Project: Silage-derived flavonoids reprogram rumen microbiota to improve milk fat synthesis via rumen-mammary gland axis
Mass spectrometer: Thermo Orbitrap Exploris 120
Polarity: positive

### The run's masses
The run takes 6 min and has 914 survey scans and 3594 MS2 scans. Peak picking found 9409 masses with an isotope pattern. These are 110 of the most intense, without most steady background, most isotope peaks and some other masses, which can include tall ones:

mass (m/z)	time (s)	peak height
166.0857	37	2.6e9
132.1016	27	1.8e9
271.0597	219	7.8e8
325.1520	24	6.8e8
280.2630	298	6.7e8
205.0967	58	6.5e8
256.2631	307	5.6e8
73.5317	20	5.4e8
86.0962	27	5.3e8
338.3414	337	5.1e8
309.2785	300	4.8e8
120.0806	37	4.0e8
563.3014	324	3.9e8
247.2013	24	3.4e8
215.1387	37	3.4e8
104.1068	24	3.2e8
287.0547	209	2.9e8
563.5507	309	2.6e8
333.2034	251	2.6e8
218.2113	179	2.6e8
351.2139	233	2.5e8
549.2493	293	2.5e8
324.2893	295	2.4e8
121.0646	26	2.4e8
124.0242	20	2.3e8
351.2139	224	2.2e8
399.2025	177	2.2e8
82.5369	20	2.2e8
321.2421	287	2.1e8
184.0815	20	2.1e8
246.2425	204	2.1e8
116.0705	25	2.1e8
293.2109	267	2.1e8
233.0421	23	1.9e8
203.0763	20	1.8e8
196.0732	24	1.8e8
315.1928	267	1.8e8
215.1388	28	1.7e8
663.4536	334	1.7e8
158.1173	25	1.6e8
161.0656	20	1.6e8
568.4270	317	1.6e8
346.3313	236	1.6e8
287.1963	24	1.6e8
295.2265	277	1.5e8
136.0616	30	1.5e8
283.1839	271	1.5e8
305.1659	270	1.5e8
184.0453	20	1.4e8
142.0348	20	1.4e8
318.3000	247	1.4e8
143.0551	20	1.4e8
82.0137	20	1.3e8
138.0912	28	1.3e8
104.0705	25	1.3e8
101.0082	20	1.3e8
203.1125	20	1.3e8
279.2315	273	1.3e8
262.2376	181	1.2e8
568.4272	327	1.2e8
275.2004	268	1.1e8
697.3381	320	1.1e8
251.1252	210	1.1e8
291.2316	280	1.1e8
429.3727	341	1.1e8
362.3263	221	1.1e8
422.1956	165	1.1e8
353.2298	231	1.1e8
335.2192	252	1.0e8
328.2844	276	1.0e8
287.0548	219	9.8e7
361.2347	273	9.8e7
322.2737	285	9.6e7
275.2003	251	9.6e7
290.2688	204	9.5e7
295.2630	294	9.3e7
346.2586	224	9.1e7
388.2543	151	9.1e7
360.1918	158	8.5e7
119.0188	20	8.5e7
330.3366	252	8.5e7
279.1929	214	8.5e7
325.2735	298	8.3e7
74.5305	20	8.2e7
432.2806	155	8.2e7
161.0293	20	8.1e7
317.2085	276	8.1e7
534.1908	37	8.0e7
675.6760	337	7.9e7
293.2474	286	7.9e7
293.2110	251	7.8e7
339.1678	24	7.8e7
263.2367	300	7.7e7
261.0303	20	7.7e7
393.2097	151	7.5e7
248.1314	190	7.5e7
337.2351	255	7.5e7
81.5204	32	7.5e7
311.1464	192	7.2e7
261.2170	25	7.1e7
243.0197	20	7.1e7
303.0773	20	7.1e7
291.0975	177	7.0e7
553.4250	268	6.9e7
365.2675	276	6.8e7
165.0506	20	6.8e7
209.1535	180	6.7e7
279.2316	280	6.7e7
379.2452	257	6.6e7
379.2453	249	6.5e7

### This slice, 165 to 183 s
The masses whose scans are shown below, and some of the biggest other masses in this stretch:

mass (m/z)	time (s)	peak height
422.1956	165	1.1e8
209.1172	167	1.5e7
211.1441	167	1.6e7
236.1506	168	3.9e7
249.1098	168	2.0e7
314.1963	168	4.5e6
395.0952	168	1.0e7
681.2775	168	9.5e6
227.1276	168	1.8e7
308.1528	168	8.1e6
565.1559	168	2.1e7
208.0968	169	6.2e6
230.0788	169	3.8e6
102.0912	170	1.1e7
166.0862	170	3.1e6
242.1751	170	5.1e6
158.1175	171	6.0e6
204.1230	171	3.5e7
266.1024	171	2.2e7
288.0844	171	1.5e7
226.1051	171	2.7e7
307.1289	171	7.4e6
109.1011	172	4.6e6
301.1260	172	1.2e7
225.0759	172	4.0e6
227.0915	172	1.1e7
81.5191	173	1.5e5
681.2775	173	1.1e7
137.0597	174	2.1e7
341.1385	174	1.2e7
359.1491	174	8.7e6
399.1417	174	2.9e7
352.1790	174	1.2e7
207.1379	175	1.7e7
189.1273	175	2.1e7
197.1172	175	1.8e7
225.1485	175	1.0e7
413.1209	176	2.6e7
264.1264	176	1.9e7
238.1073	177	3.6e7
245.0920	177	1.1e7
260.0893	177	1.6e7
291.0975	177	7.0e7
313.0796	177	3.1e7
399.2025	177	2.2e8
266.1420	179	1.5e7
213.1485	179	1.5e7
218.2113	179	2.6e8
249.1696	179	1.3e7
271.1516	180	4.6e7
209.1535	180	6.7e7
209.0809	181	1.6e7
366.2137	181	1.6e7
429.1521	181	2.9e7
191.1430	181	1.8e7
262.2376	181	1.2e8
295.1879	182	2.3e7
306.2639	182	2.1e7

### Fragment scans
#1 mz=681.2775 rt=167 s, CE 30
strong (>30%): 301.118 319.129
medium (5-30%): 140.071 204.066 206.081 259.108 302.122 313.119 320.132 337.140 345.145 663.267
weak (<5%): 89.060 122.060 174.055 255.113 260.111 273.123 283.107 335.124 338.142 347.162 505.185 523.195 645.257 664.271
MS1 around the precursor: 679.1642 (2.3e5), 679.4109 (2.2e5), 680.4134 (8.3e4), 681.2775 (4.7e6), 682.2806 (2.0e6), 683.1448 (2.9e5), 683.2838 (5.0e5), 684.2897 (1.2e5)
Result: Ranked ion formulas (unconfirmed): C34H41N4O11+ 0.14. Fragments with one fitting formula: 140.071 C7H10NO2+.

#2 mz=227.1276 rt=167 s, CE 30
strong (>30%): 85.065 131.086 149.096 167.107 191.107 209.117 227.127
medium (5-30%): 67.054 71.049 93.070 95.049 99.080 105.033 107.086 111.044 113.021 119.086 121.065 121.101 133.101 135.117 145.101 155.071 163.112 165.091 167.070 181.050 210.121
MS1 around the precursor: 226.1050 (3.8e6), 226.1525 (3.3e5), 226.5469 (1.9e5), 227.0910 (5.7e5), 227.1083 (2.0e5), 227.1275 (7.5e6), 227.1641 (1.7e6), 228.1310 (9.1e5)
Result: Level 3: C12H18O4 | [M+H]+ | 12-hydroxyjasmonic acid or isomer | C(=CCC1C(=O)CCC1CC(=O)O)CCO. Class: Fatty Acyls.
Peak assignments:
- 67.054 C5H7+
- 71.049 C4H7O+
- 85.065 C5H9O+
- 93.070 C7H9+
- 111.044 C6H7O2+
- 119.086 C9H11+
- 131.086 C10H11+
- 145.101 C11H13+
- 149.096 C10H13O+ loss of C2H6O3
- 163.112 C11H15O+ loss of CH2O2 + H2O
- 165.091 C10H13O2+ loss of C2H6O2
- 167.107 C10H15O2+ loss of C2H4O2
- 191.107 C12H15O2+ loss of 2 H2O
- 209.117 C12H17O3+ loss of H2O
- 227.127 precursor

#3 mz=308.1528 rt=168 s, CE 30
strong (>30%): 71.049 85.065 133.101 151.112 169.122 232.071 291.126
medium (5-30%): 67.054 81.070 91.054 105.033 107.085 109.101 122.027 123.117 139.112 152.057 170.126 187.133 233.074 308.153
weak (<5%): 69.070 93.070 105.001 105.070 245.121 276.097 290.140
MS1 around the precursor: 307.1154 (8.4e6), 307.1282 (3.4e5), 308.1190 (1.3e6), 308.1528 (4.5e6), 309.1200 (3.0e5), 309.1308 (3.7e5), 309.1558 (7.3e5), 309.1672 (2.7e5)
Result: The ion is C13H26NO5S+. Likely class: Carboxylic acids and derivatives.
Peak assignments:
- 67.054 C5H7+
- 71.049 C4H7O+
- 81.070 C6H9+
- 85.065 C5H9O+
- 91.054 C7H7+
- 105.033 C7H5O+
- 105.070 C8H9+
- 107.085 C8H11+
- 109.101 C8H13+
- 122.027 C3H8NO2S+
- 123.117 C9H15+
- 133.101 C10H13+
- 139.112 C9H15O+
- 151.112 C10H15O+
- 169.122 C10H17O2+
- 187.133 C10H19O3+
- 245.121 C12H21O3S+ loss of CH5NO2
- 291.126 C13H23O5S+ loss of NH3
- 308.153 precursor

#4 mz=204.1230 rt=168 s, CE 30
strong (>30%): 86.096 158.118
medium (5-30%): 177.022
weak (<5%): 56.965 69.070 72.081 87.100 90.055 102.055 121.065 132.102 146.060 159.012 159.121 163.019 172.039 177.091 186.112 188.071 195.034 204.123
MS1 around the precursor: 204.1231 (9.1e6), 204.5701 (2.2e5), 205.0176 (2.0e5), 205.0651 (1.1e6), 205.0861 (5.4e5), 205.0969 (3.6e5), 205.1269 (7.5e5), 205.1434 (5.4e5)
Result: The ion is C9H18NO4+. Likely class: Carboxylic acids and derivatives.
Peak assignments:
- 86.096 C5H12N+
- 132.102 C6H14NO2+ loss of C3H4O2
- 158.118 C8H16NO2+ loss of CH2O2
- 204.123 precursor

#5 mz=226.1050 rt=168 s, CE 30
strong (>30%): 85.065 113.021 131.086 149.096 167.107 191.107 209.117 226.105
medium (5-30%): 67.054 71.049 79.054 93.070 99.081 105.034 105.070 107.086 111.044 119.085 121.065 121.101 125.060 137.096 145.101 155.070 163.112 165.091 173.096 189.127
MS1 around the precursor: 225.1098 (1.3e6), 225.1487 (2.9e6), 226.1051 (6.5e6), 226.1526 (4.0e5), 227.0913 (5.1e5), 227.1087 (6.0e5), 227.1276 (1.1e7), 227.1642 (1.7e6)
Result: The ion is C9H17NNaO4+. This ion alone may not settle the call. Some main peaks are unassigned, so the spectrum may be mixed.

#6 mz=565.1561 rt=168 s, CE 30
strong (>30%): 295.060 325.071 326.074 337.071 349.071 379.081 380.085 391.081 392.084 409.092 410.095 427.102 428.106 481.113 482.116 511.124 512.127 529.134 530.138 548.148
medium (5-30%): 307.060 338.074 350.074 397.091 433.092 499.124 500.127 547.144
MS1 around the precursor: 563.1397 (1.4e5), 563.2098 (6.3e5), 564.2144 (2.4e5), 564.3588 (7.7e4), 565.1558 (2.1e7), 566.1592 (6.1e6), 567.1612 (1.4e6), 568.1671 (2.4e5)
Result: The ion is C26H29O14+. This scan alone may not settle the call.

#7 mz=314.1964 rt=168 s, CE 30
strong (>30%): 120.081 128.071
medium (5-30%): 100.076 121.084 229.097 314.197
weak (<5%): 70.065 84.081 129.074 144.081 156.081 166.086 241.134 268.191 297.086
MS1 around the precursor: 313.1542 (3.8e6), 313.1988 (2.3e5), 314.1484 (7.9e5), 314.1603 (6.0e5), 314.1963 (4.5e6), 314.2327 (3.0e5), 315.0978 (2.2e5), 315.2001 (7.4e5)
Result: Best formula C16H27NO5 as [M+H]+; not identified further.
Peak assignments:
- 100.076 C5H10NO+
- 120.081 C8H10N+
- 128.071 C6H10NO2+
- 156.081 C11H10N+
- 314.197 precursor

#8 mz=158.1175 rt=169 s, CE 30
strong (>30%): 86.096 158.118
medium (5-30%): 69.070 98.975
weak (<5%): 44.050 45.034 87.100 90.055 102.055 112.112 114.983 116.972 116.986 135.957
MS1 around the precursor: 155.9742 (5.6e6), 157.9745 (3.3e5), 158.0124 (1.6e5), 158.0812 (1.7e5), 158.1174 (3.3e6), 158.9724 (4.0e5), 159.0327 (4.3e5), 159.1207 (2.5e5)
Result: Comes out with scan 4, whose fragments include this mass, so it may be a piece broken off in the ion source. From this scan alone: The ion is C8H16NO2+. May be an in-source fragment.
Peak assignments:
- 69.070 C5H9+ loss of C3H7NO2
- 86.096 C5H12N+ loss of C3H4O2
- 90.055 C3H8NO2+ loss of C5H8
- 158.118 precursor

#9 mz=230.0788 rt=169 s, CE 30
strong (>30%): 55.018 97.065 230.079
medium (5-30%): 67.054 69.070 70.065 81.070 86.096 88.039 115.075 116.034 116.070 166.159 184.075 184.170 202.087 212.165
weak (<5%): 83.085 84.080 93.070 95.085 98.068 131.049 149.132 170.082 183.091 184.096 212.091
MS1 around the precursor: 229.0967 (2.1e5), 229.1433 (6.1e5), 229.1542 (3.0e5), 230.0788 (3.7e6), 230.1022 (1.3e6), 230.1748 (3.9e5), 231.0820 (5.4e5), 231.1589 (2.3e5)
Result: [M+Na]+ of C11H13NO3; best candidate, uncertain: N-acetylphenylalanine, CC(=O)NC(Cc1ccccc1)C(=O)O. Likely class: Carboxylic acids and derivatives. This ion alone may not settle the call.
Peak assignments:
- 55.018 C3H3O+
- 67.054 C5H7+
- 69.070 C5H9+
- 70.065 C4H8N+
- 81.070 C6H9+
- 88.039 C3H6NO2+
- 93.070 C7H9+
- 95.085 C7H11+
- 97.065 C6H9O+
- 115.075 C6H11O2+
- 116.034 C4H6NO3+
- 116.070 C5H10NO2+
- 170.082 C8H12NO3+ loss of C3HNa
- 230.079 precursor

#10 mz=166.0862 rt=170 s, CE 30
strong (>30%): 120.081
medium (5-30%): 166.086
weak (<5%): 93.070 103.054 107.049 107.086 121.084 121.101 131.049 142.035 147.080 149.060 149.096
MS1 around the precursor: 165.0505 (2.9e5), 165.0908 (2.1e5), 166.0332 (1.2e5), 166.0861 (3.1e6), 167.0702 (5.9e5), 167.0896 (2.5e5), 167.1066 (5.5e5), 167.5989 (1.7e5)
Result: [M+H]+ of Phenylalanine (C9H11NO2); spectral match. NC(Cc1ccccc1)C(=O)O.
Peak assignments:
- 103.054 C8H7+ loss of CH5NO2
- 107.049 C7H7O+ loss of C2H5NO
- 120.081 C8H10N+ loss of CH2O2
- 131.049 C9H7O+ loss of H2O + NH3
- 149.060 C9H9O2+ loss of NH3
- 166.086 precursor

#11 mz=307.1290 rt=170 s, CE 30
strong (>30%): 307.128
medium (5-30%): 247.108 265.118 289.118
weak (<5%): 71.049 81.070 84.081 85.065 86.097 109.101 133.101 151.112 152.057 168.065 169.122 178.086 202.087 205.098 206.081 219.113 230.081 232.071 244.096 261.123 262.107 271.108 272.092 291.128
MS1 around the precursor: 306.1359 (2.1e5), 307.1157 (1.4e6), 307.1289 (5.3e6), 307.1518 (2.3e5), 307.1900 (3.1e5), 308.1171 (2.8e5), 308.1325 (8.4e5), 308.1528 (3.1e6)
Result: Ion C15H19N2O5+, likely [M+H]+ of C15H18N2O5; structure open.
Peak assignments:
- 71.049 C4H7O+
- 81.070 C6H9+
- 84.081 C5H10N+
- 85.065 C5H9O+
- 86.097 C5H12N+
- 109.101 C8H13+
- 133.101 C10H13+
- 151.112 C10H15O+
- 168.065 C8H10NO3+
- 178.086 C10H12NO2+
- 202.087 C12H12NO2+
- 205.098 C11H13N2O2+
- 206.081 C11H12NO3+
- 219.113 C12H15N2O2+ loss of C3H4O3
- 230.081 C13H12NO3+ loss of C2H7NO2
- 244.096 C14H14NO3+ loss of CH5NO2
- 247.108 C13H15N2O3+ loss of C2H4O2
- 261.123 C14H17N2O3+ loss of CH2O2
- 262.107 C14H16NO4+ loss of CH3NO
- 265.118 C13H17N2O4+ loss of C2H2O
- 271.108 C15H15N2O3+ loss of 2 H2O
- 272.092 C15H14NO4+ loss of H2O + NH3
- 289.118 C15H17N2O4+ loss of H2O
- 307.128 precursor

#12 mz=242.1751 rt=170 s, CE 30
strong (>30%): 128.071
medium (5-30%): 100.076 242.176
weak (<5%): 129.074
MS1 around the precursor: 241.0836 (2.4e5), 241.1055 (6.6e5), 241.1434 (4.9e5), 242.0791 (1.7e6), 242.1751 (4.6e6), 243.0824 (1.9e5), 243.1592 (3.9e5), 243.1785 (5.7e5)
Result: The ion is C13H24NO3+.
Peak assignments:
- 100.076 C5H10NO+
- 128.071 C6H10NO2+
- 242.176 precursor

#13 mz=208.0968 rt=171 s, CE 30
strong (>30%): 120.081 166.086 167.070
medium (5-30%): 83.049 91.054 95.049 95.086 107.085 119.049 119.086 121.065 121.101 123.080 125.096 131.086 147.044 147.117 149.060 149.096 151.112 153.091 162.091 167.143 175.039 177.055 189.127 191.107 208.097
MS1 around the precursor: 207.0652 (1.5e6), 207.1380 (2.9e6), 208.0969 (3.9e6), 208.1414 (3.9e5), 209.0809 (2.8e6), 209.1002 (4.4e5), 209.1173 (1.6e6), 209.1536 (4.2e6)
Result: Appears at about the same time as scan 9, and together they fit one molecule, C11H13NO3, as [M+Na]+ there and [M+H]+ here. So this ion is probably C11H14NO3+.
Peak assignments:
- 83.049 C5H7O+
- 91.054 C7H7+
- 95.049 C6H7O+
- 95.086 C7H11+
- 107.085 C8H11+
- 119.049 C8H7O+ loss of C3H7NO2
- 119.086 C9H11+ loss of C2H3NO3
- 120.081 C8H10N+ loss of C3H4O3
- 121.065 C8H9O+ loss of C3H5NO2
- 121.101 C9H13+ loss of C2HNO3
- 123.080 C8H11O+ loss of C3H3NO2
- 125.096 C8H13O+ loss of C3HNO2
- 131.086 C10H11+ loss of CH3NO3
- 147.044 C9H7O2+ loss of C2H7NO
- 149.060 C9H9O2+ loss of C2H5NO
- 149.096 C10H13O+ loss of CHNO2
- 153.091 C9H13O2+ loss of C2HNO
- 162.091 C10H12NO+ loss of CH2O2
- 166.086 C9H12NO2+ loss of C2H2O
- 167.070 C9H11O3+ loss of C2H3N
- 177.055 C10H9O3+ loss of CH5N
- 208.097 precursor

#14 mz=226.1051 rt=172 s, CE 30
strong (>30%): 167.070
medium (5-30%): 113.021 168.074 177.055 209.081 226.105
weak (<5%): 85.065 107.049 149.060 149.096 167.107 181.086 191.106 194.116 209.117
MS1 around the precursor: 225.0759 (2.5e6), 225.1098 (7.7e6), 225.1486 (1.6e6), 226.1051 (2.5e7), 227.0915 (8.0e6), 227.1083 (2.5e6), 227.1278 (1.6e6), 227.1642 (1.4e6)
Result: Ion C9H17NNaO4+, likely [M+Na]+ of C9H17NO4; structure open. Likely class: Carboxylic acids and derivatives. This ion alone may not settle the call.
Peak assignments:
- 113.021 C3H6NaO3+
- 167.070 C9H11O3+
- 226.105 precursor

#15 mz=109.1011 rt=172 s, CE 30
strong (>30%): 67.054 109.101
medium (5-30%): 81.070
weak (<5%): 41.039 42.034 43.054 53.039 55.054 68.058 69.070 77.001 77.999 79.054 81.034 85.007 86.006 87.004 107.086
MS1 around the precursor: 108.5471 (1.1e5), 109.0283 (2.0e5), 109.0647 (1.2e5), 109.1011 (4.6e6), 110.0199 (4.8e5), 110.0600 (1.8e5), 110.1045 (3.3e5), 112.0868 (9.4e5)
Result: The ion is C8H13+.
Peak assignments:
- 55.054 C4H7+ loss of C4H6
- 67.054 C5H7+ loss of C3H6
- 81.070 C6H9+ loss of C2H4
- 109.101 precursor

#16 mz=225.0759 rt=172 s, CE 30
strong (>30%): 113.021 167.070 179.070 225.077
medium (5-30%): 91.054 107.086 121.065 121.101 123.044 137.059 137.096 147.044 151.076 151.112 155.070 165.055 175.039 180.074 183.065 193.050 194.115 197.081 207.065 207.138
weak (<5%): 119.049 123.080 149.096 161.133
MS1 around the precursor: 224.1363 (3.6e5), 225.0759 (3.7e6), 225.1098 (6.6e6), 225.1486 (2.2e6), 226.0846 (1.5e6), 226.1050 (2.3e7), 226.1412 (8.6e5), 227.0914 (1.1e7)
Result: Ion C11H13O5+, likely [M+H]+ of C11H12O5; structure open. The spectrum may be mixed.
Peak assignments:
- 91.054 C7H7+
- 107.086 C8H11+
- 119.049 C8H7O+
- 121.065 C8H9O+
- 123.044 C7H7O2+
- 123.080 C8H11O+
- 137.059 C8H9O2+ loss of C3H4O3
- 137.096 C9H13O+ loss of C2O4
- 147.044 C9H7O2+ loss of C2H6O3
- 151.076 C9H11O2+ loss of C2H2O3
- 155.070 C8H11O3+ loss of C3H2O2
- 165.055 C9H9O3+ loss of C2H4O2
- 167.070 C9H11O3+ loss of C2H2O2
- 175.039 C10H7O3+
- 179.070 C10H11O3+ loss of CH2O2
- 183.065 C9H11O4+ loss of C2H2O
- 193.050 C10H9O4+ loss of CH4O
- 197.081 C10H13O4+ loss of CO
- 207.065 C11H11O4+ loss of H2O
- 225.077 precursor

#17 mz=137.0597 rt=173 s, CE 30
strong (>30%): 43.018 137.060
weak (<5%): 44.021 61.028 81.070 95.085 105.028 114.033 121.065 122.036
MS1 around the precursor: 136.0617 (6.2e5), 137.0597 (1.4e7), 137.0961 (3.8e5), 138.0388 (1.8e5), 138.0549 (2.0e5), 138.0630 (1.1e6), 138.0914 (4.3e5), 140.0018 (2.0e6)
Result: The ion is C8H9O2+.
Peak assignments:
- 43.018 C2H3O+ loss of C6H6O
- 137.060 precursor

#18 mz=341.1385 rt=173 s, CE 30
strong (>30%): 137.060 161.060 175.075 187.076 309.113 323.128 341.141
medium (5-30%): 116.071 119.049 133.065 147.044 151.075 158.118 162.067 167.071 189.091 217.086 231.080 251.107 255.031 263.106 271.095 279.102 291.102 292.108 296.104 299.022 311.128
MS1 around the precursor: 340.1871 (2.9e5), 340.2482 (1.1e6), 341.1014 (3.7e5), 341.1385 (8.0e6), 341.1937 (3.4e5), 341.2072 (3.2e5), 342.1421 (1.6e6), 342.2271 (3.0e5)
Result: The ion is C20H21O5+.
Peak assignments:
- 119.049 C8H7O+
- 133.065 C9H9O+
- 137.060 C8H9O2+
- 147.044 C9H7O2+
- 151.075 C9H11O2+
- 161.060 C10H9O2+
- 167.071 C9H11O3+
- 175.075 C11H11O2+
- 187.076 C12H11O2+
- 189.091 C12H13O2+
- 217.086 C13H13O3+
- 231.080 C17H11O+
- 251.107 C17H15O2+ loss of C3H6O3
- 263.106 C18H15O2+ loss of C2H6O3
- 271.095 C16H15O4+ loss of C4H6O
- 279.102 C18H15O3+ loss of C2H6O2
- 291.102 C19H15O3+
- 309.113 C19H17O4+ loss of CH4O
- 311.128 C19H19O4+ loss of CH2O
- 323.128 C20H19O4+ loss of H2O
- 341.141 precursor

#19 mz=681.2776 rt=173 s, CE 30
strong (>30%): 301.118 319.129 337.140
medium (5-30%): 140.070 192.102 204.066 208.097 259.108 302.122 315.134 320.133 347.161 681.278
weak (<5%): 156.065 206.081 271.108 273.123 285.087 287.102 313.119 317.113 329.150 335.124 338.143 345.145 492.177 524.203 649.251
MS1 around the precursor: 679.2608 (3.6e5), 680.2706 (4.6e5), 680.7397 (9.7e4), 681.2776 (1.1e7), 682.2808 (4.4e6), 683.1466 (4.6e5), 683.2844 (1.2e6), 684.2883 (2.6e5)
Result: Ranked ion formulas (unconfirmed): C34H41N4O11+ 0.13; C37H42N2NaO9+ 0.09. Fragments with one fitting formula: 140.070 C7H10NO2+.

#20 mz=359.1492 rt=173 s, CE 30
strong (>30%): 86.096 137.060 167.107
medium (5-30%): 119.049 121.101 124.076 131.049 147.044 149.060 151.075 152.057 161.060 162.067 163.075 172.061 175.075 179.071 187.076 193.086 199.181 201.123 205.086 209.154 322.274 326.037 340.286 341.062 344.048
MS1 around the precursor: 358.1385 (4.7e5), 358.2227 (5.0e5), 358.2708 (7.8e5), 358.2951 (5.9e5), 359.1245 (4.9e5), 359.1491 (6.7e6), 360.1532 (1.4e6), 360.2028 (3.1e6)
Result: Fragments with one fitting formula: 124.076 C7H10NO+, 121.101 C9H13+, 86.096 C5H12N+. Possible markers: 86.096 (leucine or isoleucine immonium).

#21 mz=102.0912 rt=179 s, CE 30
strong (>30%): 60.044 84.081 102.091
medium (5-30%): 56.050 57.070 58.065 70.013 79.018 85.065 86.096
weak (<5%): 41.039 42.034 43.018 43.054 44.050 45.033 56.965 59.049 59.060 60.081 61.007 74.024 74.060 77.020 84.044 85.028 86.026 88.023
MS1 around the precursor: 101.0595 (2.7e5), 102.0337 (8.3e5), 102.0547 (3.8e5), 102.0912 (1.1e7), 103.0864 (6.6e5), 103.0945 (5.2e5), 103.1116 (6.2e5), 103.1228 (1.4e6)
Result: The ion is C5H12NO+. May be an in-source fragment.
Peak assignments:
- 42.034 C2H4N+ loss of C3H8O
- 56.050 C3H6N+ loss of C2H6O
- 57.070 C4H9+ loss of CH3NO
- 58.065 C3H8N+ loss of C2H4O
- 59.049 C3H7O+ loss of C2H5N
- 60.044 C2H6NO+ loss of C3H6
- 84.081 C5H10N+ loss of H2O
- 85.065 C5H9O+ loss of NH3
- 102.091 precursor

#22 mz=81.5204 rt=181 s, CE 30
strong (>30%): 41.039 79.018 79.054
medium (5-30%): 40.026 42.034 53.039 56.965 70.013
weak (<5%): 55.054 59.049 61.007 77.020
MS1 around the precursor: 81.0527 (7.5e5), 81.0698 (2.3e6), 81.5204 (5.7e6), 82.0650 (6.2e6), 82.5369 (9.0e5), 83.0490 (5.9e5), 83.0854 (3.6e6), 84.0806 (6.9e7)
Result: No confident match or formula. The spectrum may be mixed.

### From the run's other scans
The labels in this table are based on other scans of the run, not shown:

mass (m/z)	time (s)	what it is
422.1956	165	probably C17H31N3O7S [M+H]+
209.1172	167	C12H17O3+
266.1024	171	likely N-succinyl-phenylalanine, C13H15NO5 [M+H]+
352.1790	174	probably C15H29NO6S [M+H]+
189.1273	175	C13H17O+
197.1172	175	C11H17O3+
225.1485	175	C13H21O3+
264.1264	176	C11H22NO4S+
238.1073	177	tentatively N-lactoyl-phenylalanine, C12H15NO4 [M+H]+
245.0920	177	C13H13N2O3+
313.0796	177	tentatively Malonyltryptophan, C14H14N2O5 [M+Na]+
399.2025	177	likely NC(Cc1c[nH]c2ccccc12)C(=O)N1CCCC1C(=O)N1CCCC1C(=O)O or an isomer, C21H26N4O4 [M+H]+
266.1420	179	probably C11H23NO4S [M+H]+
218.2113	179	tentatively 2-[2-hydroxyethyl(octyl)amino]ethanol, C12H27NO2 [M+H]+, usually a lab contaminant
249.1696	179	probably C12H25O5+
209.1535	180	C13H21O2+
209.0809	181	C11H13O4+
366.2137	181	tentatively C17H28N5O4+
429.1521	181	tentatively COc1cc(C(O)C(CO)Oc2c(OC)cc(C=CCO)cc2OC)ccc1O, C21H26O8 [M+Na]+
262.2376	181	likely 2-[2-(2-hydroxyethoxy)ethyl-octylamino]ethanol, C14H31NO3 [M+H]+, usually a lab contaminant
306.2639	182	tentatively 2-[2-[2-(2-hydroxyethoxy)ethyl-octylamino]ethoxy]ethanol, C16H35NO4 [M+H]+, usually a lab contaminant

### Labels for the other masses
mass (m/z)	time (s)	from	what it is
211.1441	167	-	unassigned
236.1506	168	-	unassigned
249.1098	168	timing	probably [M+Na]+ of the molecule that gives 227.1276 (tentatively 12-hydroxyjasmonic acid or an isomer)
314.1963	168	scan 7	probably C16H27NO5 [M+H]+
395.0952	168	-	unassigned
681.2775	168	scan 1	unassigned
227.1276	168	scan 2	tentatively 12-hydroxyjasmonic acid or an isomer, C12H18O4 [M+H]+
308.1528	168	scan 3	C13H26NO5S+
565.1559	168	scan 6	probably C26H29O14+
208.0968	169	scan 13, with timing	probably [M+H]+ of the molecule that gives 230.0788 (tentatively N-acetylphenylalanine)
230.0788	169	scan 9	tentatively N-acetylphenylalanine, C11H13NO3 [M+Na]+
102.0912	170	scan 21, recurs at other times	C5H12NO+ (perhaps background, or a peak's tail)
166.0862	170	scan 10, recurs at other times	putatively Phenylalanine, C9H11NO2 [M+H]+ (perhaps background, or a peak's tail)
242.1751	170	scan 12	C13H24NO3+
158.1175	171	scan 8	C8H16NO2+
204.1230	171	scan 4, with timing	probably [M+H]+ of the molecule that gives 226.1051 (C9H17NO4)
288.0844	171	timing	probably [M+Na]+ of the molecule that gives 266.1024 (likely N-succinyl-phenylalanine)
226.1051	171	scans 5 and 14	probably C9H17NO4 [M+Na]+
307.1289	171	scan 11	probably C15H18N2O5 [M+H]+
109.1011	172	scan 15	C8H13+
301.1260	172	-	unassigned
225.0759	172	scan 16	probably C11H12O5 [M+H]+ (the spectrum may be mixed)
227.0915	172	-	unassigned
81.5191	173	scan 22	unassigned
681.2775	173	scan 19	unassigned
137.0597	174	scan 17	C8H9O2+
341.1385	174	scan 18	C20H21O5+
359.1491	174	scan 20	unassigned
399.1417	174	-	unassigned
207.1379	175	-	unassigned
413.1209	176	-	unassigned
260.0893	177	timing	probably [M+Na]+ of the molecule that gives 238.1073 (tentatively N-lactoyl-phenylalanine)
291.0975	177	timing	probably [M+H]+ of the molecule that gives 313.0796 (tentatively Malonyltryptophan)
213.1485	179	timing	probably [M+H-2H2O]+ of the molecule that gives 249.1696 (C12H24O5)
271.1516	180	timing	probably [M+Na]+ of the molecule that gives 249.1696 (C12H24O5)
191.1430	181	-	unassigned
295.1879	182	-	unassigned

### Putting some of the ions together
- At 168 s, 2 masses probably come from one molecule, tentatively 12-hydroxyjasmonic acid or an isomer (C12H18O4): 227.1276 [M+H]+ and 249.1098 [M+Na]+.
- At 169 s, 2 masses probably come from one molecule, tentatively N-acetylphenylalanine (C11H13NO3): 230.0788 [M+Na]+ and 208.0968 [M+H]+.
- At 171 s, 2 masses probably come from one molecule, likely N-succinyl-phenylalanine (C13H15NO5): 266.1024 [M+H]+ and 288.0844 [M+Na]+.
- At 171 s, 2 masses probably come from one molecule, C9H17NO4: 226.1051 [M+Na]+ and 204.1230 [M+H]+.
- At 177 s, 2 masses probably come from one molecule, tentatively N-lactoyl-phenylalanine (C12H15NO4): 238.1073 [M+H]+ and 260.0893 [M+Na]+.
- At 177 s, 2 masses probably come from one molecule, tentatively Malonyltryptophan (C14H14N2O5): 313.0796 [M+Na]+ and 291.0975 [M+H]+.
- At 179 s, 3 masses probably come from one molecule, C12H24O5: 249.1696 [M+H]+, 271.1516 [M+Na]+ and 213.1485 [M+H-2H2O]+.